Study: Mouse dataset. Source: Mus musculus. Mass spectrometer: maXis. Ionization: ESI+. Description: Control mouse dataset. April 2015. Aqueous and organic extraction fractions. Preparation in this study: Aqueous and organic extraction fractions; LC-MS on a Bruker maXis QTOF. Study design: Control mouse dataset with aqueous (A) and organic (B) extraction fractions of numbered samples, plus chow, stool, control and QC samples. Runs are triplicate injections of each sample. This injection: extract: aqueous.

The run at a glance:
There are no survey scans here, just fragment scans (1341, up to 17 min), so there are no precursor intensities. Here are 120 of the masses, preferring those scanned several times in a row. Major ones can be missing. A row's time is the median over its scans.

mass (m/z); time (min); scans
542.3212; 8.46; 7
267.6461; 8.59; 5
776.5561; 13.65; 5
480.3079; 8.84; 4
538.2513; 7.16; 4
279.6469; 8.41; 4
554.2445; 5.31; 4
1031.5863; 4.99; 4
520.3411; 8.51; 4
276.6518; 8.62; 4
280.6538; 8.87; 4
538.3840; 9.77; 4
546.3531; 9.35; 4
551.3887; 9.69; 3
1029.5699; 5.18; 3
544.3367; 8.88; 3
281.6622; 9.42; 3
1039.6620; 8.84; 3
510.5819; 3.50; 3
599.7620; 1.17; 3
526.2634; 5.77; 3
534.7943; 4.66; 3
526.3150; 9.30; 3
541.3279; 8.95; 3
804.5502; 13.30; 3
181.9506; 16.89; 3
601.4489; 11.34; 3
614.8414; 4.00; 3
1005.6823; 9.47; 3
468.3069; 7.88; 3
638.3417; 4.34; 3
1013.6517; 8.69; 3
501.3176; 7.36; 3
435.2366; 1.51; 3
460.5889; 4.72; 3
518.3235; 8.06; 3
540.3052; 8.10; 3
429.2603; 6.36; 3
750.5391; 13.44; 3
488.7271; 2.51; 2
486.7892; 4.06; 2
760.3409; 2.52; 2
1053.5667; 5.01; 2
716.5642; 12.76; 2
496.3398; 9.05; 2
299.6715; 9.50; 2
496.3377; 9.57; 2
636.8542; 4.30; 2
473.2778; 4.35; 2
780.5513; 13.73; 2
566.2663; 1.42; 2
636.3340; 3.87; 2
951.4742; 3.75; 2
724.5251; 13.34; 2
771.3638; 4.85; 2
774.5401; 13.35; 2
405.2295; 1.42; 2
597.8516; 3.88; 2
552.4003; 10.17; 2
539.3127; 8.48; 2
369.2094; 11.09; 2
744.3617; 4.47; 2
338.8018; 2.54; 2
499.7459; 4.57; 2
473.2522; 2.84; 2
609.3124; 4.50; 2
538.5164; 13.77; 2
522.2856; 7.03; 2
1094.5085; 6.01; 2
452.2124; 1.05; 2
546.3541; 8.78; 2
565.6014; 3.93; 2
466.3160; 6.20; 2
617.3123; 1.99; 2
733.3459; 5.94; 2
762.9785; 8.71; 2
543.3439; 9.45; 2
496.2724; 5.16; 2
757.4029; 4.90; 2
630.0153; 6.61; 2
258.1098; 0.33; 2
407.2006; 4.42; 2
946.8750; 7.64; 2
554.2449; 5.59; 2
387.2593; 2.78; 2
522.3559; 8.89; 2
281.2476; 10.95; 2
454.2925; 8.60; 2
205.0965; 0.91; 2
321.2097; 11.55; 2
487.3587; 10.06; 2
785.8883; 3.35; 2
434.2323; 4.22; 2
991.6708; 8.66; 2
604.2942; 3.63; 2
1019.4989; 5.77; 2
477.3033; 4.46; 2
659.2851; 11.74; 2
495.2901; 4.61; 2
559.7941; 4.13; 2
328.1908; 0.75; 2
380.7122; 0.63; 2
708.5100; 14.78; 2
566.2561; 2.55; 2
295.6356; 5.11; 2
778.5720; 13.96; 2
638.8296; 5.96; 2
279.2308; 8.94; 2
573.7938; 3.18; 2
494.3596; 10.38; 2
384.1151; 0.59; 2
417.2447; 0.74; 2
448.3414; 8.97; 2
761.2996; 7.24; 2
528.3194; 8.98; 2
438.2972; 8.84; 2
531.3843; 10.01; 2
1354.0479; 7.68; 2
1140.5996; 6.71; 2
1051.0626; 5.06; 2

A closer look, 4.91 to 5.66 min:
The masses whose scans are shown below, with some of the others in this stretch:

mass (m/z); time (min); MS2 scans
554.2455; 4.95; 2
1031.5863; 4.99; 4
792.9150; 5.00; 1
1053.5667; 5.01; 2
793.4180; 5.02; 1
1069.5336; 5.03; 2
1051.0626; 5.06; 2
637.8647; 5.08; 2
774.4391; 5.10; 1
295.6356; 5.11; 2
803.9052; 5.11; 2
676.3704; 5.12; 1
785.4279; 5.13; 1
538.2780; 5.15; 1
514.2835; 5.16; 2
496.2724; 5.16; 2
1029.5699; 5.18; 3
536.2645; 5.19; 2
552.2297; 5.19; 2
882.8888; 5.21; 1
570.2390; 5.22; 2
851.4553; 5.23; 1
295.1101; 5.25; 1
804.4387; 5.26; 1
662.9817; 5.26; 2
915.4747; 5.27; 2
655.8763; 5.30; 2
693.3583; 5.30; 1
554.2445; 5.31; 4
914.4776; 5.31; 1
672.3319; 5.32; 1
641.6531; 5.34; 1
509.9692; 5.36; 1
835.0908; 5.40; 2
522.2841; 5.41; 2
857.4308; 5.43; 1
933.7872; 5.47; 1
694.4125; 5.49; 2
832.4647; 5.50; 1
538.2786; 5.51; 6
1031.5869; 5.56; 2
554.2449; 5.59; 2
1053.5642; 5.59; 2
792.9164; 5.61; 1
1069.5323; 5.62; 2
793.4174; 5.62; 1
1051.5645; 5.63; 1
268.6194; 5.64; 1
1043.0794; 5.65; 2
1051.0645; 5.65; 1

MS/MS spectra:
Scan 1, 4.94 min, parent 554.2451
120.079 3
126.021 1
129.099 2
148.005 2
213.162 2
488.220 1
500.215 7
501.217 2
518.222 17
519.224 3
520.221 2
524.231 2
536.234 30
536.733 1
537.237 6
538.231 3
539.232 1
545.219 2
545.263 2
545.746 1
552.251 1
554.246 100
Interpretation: Neutral losses: H2O to 536.234, 2 H2O to 518.222, 3 H2O to 500.215. Tentative formulas, best first: C33H33FN3O4+ 0.09.

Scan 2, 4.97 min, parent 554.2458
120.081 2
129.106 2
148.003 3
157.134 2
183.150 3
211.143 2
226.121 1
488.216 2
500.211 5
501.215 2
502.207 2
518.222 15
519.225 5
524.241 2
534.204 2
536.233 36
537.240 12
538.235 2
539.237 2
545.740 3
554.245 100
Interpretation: Neutral losses: H2O to 536.233, 2 H2O to 518.222, 3 H2O to 500.211.

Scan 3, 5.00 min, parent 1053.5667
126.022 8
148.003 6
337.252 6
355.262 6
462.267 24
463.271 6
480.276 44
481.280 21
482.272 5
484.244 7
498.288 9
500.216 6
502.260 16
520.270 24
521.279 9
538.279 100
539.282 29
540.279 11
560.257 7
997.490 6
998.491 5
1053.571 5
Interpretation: Ion formula C52H90N2NaO14S2+; adduct and structure open. Much of the strong signal is not assigned to this ion.

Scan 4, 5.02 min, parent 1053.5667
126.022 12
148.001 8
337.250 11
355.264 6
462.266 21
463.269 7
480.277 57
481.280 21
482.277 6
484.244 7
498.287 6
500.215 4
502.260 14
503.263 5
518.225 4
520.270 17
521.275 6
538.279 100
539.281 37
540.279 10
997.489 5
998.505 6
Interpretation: Ion formula C52H90N2NaO14S2+; adduct and structure open. Much of the strong signal is not assigned to this ion.

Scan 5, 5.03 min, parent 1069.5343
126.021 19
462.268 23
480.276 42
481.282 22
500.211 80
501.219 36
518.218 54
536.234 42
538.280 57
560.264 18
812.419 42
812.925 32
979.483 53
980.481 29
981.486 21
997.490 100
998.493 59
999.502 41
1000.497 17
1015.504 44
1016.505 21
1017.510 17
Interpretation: Best ion formula, uncertain: C52H90KN2O14S2+. This ion alone may not settle the call. Estimated probability 0.73.
Peaks: 126.021 C2H8NO3S+; 980.481 C52H79KNO10S2+; 997.490 C48H82KN2O13S2+ loss of C4H8O; 998.493 C52H81KNO11S2+; 1017.510 C48H86KN2O14S2+ loss of C4H4

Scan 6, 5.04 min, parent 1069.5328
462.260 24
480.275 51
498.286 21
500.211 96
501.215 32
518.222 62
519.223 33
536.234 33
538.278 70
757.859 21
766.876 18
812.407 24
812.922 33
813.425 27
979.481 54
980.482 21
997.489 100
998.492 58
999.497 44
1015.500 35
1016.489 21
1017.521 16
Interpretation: Best ion formula, uncertain: C52H90KN2O14S2+. This ion alone may not settle the call. Estimated probability 0.73.
Peaks: 979.481 C48H80KN2O12S2+ loss of C4H10O2; 997.489 C48H82KN2O13S2+ loss of C4H8O; 998.492 C52H81KNO11S2+; 1015.500 C48H84KN2O14S2+ loss of C4H6

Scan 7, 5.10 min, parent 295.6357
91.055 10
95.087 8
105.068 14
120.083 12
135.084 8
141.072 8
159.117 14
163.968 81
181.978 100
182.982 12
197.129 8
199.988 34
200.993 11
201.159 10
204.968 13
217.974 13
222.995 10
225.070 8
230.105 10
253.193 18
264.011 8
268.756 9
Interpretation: Fragments with one fitting formula: 95.087 C7H11+.

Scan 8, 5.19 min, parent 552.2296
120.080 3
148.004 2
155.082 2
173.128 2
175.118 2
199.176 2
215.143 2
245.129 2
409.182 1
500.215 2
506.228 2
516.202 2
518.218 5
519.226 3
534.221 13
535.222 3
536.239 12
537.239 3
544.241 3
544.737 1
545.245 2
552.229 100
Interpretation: Neutral losses: H2O to 534.221, CH2O2 to 506.228. Tentative formulas, best first: C28H39KN3O4S+ 0.58. Top candidate: [M+K]+ of C28H39N3O4S. Under C28H39KN3O4S+: assigned product ions: 534.221 C28H37KN3O3S+, 516.202 C28H35KN3O2S+, 506.228 C27H37KN3O2S+, 215.143 C15H19O+, 173.128 C8H17N2O2+.

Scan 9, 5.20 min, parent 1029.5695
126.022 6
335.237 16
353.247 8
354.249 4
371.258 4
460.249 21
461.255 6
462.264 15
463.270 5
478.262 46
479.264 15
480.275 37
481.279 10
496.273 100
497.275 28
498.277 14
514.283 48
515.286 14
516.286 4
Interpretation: Best ion formula, uncertain: C52H87N2O14S2+. What was isolated is the M+2 isotope of that ion. Estimated probability 0.60.

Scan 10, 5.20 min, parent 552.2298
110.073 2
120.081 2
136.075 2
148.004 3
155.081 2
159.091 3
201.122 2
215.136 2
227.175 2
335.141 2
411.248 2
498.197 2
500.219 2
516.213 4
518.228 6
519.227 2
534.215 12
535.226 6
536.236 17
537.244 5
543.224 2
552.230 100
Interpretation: Neutral losses: 2 H2O to 516.213, 3 H2O to 498.197.

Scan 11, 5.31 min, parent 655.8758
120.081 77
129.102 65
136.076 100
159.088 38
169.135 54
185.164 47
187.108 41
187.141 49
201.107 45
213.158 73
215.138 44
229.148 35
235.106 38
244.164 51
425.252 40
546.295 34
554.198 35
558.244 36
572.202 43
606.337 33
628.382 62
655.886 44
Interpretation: Fragments with one fitting formula: 169.135 C9H17N2O+.

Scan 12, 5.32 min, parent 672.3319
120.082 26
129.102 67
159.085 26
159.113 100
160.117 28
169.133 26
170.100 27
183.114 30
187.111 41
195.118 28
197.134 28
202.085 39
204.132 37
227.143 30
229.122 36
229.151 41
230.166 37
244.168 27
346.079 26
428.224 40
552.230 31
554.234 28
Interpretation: No annotation.

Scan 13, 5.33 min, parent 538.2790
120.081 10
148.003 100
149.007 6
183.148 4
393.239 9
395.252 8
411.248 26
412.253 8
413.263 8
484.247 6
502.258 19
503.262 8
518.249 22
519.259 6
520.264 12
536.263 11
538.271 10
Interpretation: Ion C26H45NNaO7S+, likely [M+Na]+ of C26H45NO7S; structure open. Estimated probability 0.94. Likely class: Steroids and steroid derivatives.
Peaks: 413.263 C24H38NaO4+; 520.264 C26H43NNaO6S+ loss of H2O
Chance of each structure for C26H45NO7S [M+Na]+: taurohyocholic acid, CC(CCC(=O)NCCS(=O)(=O)O)C1CCC2C3C(O)C(O)C4CC(O)CCC4(C)C3CCC12C, p=0.16; Taurocholic acid, CC(CCC(=O)NCCS(=O)(=O)O)C1CCC2C3C(O)CC4CC(O)CCC4(C)C3CC(O)C12C, p=0.12; CC(CCC(=O)NCCS(=O)(=O)O)C1CCC2C3CC(O)C4CC(O)CCC4(C)C3CC(O)C12C, p=0.04; CC(CCC(=O)NCCS(=O)(=O)O)C1CCC2C3C(O)CC4CC(O)CCC4(C)C3C(O)CC12C, p=0.03; other, p=0.65

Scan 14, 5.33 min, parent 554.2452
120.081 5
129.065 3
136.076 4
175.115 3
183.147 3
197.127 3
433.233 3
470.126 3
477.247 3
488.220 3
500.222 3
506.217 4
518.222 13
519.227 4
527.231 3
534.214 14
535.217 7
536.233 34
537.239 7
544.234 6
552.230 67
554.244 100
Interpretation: Neutral losses: H2O to 536.233, 2 H2O to 518.222. Tentative formulas, best first: C30H34F2N3O5+ 0.17.

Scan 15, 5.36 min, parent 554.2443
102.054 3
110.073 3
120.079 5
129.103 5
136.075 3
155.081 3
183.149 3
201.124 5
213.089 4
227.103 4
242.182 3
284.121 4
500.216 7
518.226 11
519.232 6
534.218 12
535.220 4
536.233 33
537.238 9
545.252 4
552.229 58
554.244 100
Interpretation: Neutral losses: H2O to 536.233, 2 H2O to 518.226, 3 H2O to 500.216. Fragments with one fitting formula: 102.054 C4H8NO2+.

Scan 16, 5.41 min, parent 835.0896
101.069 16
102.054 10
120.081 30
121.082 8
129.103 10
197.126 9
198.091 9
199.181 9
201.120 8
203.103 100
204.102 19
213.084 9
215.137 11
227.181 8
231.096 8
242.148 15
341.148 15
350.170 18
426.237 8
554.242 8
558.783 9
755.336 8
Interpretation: Fragments with one fitting formula: 102.054 C4H8NO2+.

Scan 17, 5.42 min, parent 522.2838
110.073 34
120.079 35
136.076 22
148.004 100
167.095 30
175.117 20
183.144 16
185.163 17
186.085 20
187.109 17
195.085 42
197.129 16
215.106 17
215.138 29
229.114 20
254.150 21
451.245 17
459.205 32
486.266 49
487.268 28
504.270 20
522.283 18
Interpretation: Ion formula C26H45NNaO6S+; adduct and structure open. A better scan would help confirm this. Estimated probability 0.95.
Peaks: 136.076 C8H10NO+; 175.117 C9H19OS+; 187.109 C11H16NaO+; 254.150 C15H21NNaO+; 451.245 C23H40NaO5S+ loss of C3H5NO; 504.270 C26H43NNaO5S+ loss of H2O; 522.283 C26H45NNaO6S+ precursor

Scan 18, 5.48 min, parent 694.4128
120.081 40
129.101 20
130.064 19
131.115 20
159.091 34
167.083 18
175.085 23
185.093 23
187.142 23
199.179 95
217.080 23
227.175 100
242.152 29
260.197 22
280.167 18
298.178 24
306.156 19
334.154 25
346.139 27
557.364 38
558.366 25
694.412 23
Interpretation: No confident match or formula.

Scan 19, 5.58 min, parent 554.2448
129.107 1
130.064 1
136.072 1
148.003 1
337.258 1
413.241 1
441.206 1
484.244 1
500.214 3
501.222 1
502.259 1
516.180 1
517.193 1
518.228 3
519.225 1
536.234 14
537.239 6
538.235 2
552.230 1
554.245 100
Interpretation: Neutral losses: H2O to 536.234, 2 H2O to 518.228, 3 H2O to 500.214.

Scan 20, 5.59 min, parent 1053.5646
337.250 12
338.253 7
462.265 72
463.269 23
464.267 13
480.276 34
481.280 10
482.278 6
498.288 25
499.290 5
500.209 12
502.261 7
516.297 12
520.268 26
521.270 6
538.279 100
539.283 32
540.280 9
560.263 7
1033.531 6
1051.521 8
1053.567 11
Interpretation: Ion formula C52H90N2NaO14S2+; adduct and structure open.

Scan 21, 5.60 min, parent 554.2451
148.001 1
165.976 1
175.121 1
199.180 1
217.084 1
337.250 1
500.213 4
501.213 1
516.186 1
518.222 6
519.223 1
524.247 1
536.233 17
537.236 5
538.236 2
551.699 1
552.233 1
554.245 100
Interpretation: Neutral losses: H2O to 536.233, 2 H2O to 518.222, 3 H2O to 500.213.

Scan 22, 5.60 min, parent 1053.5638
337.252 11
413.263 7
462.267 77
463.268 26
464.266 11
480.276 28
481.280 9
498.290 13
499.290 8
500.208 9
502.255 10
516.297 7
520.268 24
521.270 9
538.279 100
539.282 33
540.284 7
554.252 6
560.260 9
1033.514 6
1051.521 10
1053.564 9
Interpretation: Ion formula C52H90N2NaO14S2+; adduct and structure open. Estimated probability 1.00. Likely class: Steroids and steroid derivatives.

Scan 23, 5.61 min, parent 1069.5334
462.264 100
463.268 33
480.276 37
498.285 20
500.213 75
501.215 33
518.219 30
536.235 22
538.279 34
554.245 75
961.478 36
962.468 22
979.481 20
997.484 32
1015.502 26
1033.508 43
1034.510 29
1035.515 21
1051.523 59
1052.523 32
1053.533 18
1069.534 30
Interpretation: Best ion formula, uncertain: C52H90KN2O14S2+. This ion alone may not settle the call. Estimated probability 0.65.
Peaks: 979.481 C48H80KN2O12S2+ loss of C4H10O2; 1015.502 C48H84KN2O14S2+ loss of C4H6; 1034.510 C52H85KNO13S2+ loss of H2O + NH3; 1052.523 C52H87KNO14S2+ loss of NH3; 1069.534 C52H90KN2O14S2+ precursor

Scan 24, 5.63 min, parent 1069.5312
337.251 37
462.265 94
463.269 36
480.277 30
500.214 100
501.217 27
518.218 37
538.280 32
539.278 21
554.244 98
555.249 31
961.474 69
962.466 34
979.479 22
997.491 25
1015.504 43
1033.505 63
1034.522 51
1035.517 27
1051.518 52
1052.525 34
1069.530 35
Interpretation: Neutral losses: H2O to 1051.518, 2 H2O to 1033.505, 3 H2O to 1015.504.

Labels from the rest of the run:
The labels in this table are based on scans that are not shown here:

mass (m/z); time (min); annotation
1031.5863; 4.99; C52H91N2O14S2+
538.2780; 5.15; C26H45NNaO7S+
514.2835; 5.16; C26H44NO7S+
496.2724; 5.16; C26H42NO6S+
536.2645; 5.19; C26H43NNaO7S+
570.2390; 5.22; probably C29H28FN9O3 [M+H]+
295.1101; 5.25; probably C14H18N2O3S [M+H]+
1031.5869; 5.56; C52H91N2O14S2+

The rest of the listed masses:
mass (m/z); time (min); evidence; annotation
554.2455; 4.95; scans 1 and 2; unassigned
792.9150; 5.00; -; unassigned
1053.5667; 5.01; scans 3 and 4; probably C52H90N2NaO14S2+ (the spectrum may be mixed)
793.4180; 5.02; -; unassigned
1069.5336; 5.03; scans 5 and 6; tentatively C52H90KN2O14S2+
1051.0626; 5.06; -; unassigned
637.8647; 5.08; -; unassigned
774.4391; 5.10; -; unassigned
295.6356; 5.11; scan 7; unassigned
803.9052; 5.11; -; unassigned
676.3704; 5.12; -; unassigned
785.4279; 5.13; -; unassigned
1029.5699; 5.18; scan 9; perhaps an isotope peak of C52H87N2O14S2+
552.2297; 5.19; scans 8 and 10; unassigned
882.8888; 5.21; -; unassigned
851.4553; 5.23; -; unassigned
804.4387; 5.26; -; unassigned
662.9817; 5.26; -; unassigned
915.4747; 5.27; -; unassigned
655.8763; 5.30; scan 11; unassigned
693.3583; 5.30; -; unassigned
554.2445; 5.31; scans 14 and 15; unassigned
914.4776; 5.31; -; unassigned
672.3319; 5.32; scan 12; unassigned
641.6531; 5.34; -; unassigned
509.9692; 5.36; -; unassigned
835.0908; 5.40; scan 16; unassigned
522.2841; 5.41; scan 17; probably C26H45NNaO6S+
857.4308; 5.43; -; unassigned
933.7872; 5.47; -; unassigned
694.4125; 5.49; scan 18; unassigned
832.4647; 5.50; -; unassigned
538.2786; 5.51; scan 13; probably C26H45NO7S [M+Na]+
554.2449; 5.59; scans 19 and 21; unassigned
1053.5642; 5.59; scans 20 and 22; probably C52H90N2NaO14S2+
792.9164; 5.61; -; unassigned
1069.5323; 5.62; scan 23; tentatively C52H90KN2O14S2+
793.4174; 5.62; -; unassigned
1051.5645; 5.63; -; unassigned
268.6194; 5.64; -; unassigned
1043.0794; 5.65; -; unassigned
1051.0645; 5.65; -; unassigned